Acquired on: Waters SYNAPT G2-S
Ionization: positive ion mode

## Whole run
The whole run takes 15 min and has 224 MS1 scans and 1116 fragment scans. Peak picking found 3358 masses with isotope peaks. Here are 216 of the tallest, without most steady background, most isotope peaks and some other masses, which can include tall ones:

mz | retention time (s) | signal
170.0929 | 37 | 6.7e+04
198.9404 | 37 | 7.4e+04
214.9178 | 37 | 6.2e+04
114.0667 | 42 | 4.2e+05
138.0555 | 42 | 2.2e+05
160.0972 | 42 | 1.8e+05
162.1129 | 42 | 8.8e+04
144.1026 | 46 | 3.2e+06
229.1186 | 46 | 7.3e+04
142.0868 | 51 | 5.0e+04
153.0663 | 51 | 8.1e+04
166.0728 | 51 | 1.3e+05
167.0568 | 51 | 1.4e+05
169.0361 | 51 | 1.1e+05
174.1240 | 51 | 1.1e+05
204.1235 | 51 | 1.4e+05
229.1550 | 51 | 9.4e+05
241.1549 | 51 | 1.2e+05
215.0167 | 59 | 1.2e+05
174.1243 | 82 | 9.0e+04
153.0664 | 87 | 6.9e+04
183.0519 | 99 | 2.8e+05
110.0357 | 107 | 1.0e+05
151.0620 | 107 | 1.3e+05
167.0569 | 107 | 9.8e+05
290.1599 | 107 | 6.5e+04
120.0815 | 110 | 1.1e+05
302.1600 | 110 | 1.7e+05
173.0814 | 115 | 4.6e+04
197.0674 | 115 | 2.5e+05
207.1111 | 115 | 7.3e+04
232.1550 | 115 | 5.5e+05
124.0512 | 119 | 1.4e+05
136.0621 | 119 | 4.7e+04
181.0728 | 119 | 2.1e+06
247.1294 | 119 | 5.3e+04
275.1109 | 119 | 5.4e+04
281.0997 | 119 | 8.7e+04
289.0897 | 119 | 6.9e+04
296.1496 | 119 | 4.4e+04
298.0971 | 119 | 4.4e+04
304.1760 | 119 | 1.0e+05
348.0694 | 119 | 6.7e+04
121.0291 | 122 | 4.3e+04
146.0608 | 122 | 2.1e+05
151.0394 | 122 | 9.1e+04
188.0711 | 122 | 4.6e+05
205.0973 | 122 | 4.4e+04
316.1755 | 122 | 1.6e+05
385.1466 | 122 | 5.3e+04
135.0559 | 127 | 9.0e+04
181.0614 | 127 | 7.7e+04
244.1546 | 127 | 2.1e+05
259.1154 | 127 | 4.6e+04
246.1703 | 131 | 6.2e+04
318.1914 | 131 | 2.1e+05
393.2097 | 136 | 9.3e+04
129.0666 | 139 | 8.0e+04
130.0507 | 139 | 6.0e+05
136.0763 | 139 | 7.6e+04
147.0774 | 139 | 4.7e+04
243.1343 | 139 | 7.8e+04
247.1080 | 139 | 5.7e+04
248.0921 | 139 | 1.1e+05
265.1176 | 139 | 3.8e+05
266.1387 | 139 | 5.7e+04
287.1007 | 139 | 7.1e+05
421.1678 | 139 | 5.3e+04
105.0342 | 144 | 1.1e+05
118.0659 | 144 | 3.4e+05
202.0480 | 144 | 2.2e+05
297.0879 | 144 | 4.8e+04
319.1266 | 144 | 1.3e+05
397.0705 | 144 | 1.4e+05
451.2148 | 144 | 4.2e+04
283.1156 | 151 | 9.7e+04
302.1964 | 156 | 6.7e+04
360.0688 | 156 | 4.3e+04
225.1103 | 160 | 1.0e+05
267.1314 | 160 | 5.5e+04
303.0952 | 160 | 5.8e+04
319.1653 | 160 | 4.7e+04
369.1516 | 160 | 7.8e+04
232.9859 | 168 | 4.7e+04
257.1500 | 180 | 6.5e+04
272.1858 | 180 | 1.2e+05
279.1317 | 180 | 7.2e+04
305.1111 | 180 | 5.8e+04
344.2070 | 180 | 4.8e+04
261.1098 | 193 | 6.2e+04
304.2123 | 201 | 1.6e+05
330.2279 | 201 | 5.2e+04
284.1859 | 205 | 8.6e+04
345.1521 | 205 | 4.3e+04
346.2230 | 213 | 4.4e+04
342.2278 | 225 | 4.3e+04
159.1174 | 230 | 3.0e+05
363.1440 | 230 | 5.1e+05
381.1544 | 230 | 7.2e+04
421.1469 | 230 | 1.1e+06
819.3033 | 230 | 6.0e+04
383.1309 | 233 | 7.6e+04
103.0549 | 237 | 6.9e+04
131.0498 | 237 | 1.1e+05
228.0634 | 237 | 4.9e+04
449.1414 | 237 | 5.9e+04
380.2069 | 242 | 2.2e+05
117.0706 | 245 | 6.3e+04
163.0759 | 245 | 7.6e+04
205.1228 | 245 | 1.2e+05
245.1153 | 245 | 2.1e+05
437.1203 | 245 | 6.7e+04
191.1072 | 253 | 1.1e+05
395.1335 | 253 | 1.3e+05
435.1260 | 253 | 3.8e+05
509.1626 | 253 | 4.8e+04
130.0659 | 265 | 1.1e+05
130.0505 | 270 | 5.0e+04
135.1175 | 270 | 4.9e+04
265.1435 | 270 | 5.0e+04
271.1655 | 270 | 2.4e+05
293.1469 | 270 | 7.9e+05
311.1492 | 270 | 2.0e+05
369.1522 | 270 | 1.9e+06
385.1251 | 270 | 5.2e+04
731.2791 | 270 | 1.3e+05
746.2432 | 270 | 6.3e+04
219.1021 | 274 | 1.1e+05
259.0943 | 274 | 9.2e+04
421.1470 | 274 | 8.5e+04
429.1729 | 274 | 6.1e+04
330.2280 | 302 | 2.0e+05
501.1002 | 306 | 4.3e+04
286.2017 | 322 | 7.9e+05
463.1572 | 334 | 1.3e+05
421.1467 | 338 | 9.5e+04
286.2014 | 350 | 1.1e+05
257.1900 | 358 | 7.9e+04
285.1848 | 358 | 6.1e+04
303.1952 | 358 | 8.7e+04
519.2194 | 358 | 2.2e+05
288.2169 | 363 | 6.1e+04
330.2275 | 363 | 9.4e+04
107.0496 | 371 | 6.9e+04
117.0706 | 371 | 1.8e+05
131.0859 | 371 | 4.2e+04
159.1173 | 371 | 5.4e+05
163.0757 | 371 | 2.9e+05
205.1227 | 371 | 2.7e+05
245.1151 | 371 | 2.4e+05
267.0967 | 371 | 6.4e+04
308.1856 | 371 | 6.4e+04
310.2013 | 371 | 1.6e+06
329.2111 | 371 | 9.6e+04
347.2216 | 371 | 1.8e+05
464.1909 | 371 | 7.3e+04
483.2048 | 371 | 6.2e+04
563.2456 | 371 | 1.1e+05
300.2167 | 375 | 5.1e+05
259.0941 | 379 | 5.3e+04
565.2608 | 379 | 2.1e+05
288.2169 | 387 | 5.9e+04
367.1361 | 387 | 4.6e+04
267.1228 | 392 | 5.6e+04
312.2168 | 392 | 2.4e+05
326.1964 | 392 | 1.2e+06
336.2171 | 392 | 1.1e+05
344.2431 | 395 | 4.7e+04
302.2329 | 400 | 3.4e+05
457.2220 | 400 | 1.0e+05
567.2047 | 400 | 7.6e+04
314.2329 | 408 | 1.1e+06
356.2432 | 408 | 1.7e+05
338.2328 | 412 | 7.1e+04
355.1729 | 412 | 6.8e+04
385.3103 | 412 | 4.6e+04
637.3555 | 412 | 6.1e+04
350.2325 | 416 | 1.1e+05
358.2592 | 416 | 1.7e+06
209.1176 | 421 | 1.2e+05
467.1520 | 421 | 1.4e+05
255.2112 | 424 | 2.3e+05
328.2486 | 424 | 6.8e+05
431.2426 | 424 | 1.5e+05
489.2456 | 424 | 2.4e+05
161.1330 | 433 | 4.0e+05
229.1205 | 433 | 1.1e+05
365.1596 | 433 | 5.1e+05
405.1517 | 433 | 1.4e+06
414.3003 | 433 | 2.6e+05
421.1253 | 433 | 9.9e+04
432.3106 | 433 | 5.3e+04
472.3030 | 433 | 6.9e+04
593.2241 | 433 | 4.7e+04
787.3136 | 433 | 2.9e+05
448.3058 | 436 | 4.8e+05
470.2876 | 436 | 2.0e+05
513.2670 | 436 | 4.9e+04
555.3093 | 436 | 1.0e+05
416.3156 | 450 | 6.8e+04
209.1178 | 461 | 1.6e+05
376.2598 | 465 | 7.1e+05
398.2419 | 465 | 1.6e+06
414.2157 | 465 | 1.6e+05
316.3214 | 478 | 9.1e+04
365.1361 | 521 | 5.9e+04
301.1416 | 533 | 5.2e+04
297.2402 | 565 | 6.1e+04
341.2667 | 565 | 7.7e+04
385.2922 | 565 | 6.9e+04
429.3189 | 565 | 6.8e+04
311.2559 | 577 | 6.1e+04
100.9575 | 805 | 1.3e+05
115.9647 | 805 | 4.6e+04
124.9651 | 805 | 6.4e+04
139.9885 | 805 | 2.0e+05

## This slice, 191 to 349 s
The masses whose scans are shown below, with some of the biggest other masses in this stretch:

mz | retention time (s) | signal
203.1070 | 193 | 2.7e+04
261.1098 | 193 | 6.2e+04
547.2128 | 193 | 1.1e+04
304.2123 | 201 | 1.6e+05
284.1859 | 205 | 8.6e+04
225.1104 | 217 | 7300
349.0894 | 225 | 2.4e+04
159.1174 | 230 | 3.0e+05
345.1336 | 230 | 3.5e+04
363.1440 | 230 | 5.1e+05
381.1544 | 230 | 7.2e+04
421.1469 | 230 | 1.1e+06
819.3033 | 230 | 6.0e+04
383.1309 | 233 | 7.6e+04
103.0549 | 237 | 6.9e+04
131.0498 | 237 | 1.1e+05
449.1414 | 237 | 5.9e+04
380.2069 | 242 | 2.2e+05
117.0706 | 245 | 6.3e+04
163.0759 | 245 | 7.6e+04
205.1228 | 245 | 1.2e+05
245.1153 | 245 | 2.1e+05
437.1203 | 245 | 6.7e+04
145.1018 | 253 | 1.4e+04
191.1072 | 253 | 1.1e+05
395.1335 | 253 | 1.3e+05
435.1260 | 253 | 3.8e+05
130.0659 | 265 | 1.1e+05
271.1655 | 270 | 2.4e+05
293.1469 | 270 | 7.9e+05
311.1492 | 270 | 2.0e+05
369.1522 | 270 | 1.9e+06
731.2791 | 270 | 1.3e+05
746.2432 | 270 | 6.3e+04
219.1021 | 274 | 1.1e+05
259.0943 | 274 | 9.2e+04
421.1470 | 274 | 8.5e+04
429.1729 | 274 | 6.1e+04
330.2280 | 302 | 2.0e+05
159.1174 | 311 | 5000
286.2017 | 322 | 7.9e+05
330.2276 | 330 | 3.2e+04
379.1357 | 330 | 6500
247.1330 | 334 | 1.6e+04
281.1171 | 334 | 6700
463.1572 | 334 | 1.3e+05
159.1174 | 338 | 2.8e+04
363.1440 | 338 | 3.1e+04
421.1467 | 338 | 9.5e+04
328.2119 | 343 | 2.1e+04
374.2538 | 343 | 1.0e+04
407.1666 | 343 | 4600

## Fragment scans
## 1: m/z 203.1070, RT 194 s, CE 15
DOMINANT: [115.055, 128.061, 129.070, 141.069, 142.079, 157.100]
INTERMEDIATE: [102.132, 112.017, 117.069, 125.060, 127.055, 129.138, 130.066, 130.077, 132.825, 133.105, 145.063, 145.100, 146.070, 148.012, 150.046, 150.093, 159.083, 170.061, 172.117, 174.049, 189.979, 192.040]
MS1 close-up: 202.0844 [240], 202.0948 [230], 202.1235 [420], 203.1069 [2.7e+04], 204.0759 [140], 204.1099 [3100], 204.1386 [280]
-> Composition C13H15O2+; not identified further. Estimated probability 1.00.
Fragment ions: 115.055 = C9H7+ (loss of C4H8O2); 117.069 = C9H9+ (loss of C4H6O2); 125.060 = C7H9O2+ (loss of C6H6); 127.055 = C10H7+ (loss of C3H8O2); 129.070 = C10H9+ (loss of C3H6O2); 141.069 = C11H9+ (loss of C2H6O2); 157.100 = C12H13+ (loss of CH2O2)

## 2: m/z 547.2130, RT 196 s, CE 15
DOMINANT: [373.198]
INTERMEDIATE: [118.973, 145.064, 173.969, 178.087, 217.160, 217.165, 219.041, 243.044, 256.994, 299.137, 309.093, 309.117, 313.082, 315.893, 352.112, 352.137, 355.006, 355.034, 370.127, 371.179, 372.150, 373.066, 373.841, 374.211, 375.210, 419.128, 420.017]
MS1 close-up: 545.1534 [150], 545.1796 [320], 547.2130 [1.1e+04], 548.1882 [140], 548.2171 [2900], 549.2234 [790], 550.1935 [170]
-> Ion formula probably C26H36NaO11+. A better scan would help confirm this. Estimated probability 0.77.
Fragment ions: 118.973 = C4NaO3+; 217.160 = C15H21O+; 219.041 = C13H8NaO2+; 256.994 = C9H5O9+; 309.093 = C13H18NaO7+; 373.198 = C20H30NaO5+ (loss of C6H6O6)

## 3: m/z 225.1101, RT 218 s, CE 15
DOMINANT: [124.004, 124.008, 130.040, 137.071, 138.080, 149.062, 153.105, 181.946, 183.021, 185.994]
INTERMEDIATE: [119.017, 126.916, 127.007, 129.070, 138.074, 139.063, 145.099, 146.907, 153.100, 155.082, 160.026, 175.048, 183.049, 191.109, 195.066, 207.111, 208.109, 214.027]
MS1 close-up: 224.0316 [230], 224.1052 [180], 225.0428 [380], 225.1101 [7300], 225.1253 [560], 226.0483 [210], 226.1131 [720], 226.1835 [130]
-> Unknown.

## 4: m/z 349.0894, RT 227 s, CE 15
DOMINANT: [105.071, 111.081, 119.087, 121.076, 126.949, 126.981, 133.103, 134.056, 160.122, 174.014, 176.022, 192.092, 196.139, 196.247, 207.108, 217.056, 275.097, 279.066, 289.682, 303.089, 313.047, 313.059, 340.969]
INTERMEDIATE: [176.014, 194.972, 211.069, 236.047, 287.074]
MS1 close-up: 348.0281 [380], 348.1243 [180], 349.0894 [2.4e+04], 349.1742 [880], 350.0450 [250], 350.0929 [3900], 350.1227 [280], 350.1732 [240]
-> Low-mass fragments fit 105.071 C8H9+.

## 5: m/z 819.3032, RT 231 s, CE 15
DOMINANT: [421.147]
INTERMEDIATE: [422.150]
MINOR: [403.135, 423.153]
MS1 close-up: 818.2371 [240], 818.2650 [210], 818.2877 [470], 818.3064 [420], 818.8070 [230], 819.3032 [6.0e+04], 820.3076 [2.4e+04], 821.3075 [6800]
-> Ion formula probably C38H52NaO18+. This ion alone may not settle the call. Estimated probability 0.58.

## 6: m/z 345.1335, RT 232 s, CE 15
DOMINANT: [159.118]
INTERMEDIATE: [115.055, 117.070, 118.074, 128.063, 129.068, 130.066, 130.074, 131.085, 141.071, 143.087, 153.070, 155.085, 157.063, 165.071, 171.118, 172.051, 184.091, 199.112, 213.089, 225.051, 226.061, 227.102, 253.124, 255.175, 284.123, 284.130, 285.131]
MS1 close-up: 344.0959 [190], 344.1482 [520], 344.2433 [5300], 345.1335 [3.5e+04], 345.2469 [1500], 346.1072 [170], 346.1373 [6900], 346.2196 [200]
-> Ion formula probably C19H21O6+. A better scan would help confirm this. Estimated probability 0.86.
Fragment ions: 115.055 = C9H7+; 117.070 = C9H9+; 131.085 = C10H11+; 143.087 = C11H11+; 153.070 = C12H9+ (loss of C7H12O6); 155.085 = C12H11+ (loss of C7H10O6); 159.118 = C12H15+ (loss of C7H6O6); 165.071 = C13H9+ (loss of C6H12O6); 171.118 = C13H15+ (loss of C6H6O6); 199.112 = C14H15O+ (loss of C5H6O5); 253.124 = C17H17O2+ (loss of C2H4O4)

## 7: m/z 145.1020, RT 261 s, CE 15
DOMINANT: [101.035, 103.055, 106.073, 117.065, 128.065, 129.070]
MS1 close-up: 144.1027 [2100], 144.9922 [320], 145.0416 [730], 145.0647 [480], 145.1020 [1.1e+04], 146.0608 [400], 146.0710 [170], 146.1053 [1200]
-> Composition C11H13+; not identified further. A better scan would help confirm this.

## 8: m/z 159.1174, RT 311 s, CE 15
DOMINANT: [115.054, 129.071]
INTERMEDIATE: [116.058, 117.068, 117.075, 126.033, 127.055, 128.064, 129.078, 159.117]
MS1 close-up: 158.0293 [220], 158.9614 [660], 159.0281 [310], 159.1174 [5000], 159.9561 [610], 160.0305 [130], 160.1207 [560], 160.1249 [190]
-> Ion formula probably C12H15+. Estimated probability 0.73.
Fragment ions: 115.054 = C9H7+ (loss of C3H8); 129.071 = C10H9+ (loss of C2H6); 159.117 = C12H15+ (precursor)

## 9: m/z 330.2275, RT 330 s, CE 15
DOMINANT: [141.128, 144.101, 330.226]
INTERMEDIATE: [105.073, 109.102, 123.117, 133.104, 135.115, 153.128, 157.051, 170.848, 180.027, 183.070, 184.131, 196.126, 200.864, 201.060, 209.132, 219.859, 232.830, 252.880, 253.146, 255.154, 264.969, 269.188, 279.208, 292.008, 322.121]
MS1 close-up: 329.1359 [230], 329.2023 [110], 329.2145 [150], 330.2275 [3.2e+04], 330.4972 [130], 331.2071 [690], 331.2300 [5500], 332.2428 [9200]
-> Ion formula probably C17H32NO5+. A better scan would help confirm this. Some main peaks are unassigned, so the spectrum may be mixed.

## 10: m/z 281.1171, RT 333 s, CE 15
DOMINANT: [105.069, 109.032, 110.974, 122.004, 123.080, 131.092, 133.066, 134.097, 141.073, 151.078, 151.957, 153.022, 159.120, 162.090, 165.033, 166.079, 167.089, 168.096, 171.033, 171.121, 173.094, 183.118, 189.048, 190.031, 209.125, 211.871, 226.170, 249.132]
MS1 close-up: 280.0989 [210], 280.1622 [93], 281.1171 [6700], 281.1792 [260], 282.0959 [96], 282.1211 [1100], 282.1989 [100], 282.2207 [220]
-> Composition C18H17O3+; not identified further. This ion alone may not settle the call. Some main peaks are unassigned, so the spectrum may be mixed.

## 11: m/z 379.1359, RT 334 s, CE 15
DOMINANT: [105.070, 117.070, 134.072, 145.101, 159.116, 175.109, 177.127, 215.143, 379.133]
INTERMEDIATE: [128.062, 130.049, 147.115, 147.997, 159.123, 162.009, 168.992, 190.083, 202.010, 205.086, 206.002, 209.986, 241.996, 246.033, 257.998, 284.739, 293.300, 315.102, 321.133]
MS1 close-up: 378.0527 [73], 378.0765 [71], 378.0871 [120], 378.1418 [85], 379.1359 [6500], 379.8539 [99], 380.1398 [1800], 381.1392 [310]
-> Candidate ion formulas, none certain: C15H19N6O6+ 0.09. Low-mass fragments fit 159.123 C6H15N4O+, 145.101 C11H13+, 105.070 C8H9+.

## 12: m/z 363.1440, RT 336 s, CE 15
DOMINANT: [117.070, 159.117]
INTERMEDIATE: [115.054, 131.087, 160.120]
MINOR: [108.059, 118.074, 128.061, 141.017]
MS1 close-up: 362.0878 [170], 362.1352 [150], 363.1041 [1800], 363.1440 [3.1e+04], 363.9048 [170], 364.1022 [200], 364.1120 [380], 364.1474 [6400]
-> Composition C19H23O7+; not identified further. Estimated probability 0.98.
Fragment ions: 115.054 = C9H7+; 117.070 = C9H9+; 131.087 = C10H11+; 159.117 = C12H15+

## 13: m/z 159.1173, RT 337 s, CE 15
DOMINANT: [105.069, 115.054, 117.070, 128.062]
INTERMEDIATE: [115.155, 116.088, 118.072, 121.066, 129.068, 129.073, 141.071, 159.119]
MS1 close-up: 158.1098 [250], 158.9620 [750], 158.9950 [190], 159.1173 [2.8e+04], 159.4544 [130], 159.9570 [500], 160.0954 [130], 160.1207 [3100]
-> Appears at about the same time as scan 12, which has this ion among its fragments, so it may be a piece formed before the scan. Going by this scan only: Composition C12H15+; not identified further. A better scan would help confirm this. Estimated probability 0.98.
Fragment ions: 105.069 = C8H9+ (loss of C4H6); 115.054 = C9H7+ (loss of C3H8); 117.070 = C9H9+ (loss of C3H6)

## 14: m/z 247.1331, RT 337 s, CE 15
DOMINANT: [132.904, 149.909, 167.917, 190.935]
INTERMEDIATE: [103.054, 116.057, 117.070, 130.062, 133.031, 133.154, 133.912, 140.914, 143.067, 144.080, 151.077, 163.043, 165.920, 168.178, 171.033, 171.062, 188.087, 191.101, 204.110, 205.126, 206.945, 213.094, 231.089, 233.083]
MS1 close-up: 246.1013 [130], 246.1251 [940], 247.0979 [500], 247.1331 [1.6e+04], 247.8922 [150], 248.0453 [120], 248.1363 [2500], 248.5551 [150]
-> Ion formula probably C15H19O3+. Some main peaks are unassigned, so the spectrum may be mixed.

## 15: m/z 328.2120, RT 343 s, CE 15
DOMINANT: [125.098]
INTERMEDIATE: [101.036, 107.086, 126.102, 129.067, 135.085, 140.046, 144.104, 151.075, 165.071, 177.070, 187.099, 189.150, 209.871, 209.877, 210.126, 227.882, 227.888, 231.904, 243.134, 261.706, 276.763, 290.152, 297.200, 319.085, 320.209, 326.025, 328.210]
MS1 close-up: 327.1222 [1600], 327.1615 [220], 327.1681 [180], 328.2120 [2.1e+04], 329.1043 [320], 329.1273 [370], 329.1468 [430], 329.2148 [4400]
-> Ion formula probably C17H30NO5+. This ion alone may not settle the call. Estimated probability 0.81.
Fragment ions: 107.086 = C8H11+; 125.098 = C8H13O+; 151.075 = C9H11O2+ (loss of C8H19NO3); 165.071 = C13H9+; 177.070 = C14H9+; 189.150 = C10H21O3+ (loss of C7H9NO2); 328.210 = C17H30NO5+ (precursor)

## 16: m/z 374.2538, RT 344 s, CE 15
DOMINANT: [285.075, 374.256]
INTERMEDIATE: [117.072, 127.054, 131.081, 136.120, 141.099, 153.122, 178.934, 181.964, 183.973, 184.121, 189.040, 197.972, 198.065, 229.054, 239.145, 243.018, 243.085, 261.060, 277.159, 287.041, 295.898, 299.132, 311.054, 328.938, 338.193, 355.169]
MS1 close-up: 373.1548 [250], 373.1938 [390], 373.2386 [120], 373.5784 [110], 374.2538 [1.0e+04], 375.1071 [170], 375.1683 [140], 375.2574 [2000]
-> Ion formula probably C19H36NO6+. A better scan would help confirm this. Some main peaks are unassigned, so the spectrum may be mixed.

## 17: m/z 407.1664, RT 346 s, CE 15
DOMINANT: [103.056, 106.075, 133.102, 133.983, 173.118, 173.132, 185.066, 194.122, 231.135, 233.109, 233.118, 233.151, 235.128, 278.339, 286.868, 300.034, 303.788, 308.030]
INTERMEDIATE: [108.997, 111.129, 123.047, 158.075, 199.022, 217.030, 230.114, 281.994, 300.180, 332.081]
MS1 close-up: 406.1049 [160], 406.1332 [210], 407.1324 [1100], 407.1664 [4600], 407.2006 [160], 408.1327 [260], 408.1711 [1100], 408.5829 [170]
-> Ion formula probably C19H28NaO8+. This ion alone may not settle the call.

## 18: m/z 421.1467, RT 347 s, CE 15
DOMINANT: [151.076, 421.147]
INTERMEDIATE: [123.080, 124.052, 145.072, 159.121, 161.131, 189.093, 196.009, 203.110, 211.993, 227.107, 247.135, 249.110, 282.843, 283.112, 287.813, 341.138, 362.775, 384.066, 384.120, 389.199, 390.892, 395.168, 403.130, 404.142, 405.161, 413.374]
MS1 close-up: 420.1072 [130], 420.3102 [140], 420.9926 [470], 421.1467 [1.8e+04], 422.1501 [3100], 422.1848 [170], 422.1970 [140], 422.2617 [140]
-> Ion formula probably C19H26NaO9+. A better scan would help confirm this.

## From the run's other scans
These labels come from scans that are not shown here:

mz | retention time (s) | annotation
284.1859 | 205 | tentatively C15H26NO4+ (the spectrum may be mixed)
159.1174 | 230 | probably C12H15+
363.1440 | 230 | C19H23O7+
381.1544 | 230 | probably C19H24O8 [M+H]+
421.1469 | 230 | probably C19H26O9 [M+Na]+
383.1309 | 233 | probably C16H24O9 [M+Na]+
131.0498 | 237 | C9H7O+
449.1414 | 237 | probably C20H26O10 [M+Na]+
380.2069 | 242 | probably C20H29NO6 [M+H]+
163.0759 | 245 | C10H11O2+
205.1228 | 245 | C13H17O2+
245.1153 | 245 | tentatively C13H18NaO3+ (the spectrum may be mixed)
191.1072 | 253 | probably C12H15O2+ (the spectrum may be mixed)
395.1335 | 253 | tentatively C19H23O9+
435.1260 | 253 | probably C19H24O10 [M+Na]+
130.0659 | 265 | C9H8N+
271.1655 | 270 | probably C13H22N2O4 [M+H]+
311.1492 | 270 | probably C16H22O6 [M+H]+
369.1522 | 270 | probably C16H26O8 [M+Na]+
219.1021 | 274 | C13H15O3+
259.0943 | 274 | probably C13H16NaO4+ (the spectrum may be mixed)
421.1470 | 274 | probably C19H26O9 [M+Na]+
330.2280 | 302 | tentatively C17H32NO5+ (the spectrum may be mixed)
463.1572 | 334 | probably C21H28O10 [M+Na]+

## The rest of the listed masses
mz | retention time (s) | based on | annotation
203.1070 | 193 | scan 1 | C13H15O2+
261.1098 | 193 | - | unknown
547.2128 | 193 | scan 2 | tentatively C26H36NaO11+
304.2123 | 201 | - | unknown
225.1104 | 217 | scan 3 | unknown
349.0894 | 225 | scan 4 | unknown
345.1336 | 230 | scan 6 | tentatively C19H21O6+
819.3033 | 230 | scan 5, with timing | probably [2M+Na]+ of the molecule that gives 421.1469 (C19H26O9)
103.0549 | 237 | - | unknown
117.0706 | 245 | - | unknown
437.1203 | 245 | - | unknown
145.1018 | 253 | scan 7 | probably C11H13+
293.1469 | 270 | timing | probably [M+Na]+ of the molecule that gives 271.1655 (C13H22N2O4)
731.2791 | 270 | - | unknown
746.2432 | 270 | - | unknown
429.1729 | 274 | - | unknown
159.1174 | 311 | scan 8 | tentatively C12H15+
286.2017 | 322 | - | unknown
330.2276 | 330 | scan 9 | tentatively C17H32NO5+ (the spectrum may be mixed)
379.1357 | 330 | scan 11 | unknown
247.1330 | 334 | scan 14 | tentatively C15H19O3+ (the spectrum may be mixed)
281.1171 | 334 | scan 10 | probably C18H17O3+ (the spectrum may be mixed)
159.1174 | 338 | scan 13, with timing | C12H15+, probably an in-source fragment of the molecule that gives 363.1440 (C19H23O7+)
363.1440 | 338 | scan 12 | C19H23O7+
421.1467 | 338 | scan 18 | tentatively C19H26NaO9+
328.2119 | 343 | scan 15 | tentatively C17H30NO5+
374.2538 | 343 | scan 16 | tentatively C19H36NO6+ (the spectrum may be mixed)
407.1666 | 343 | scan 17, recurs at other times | tentatively C19H28NaO8+ (perhaps background, or a peak's tail)

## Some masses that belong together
- At 230 s, 2 masses probably come from one molecule, C19H26O9: 421.1469 [M+Na]+ and 819.3033 [2M+Na]+.
- At 270 s, 2 masses probably come from one molecule, C13H22N2O4: 271.1655 [M+H]+ and 293.1469 [M+Na]+.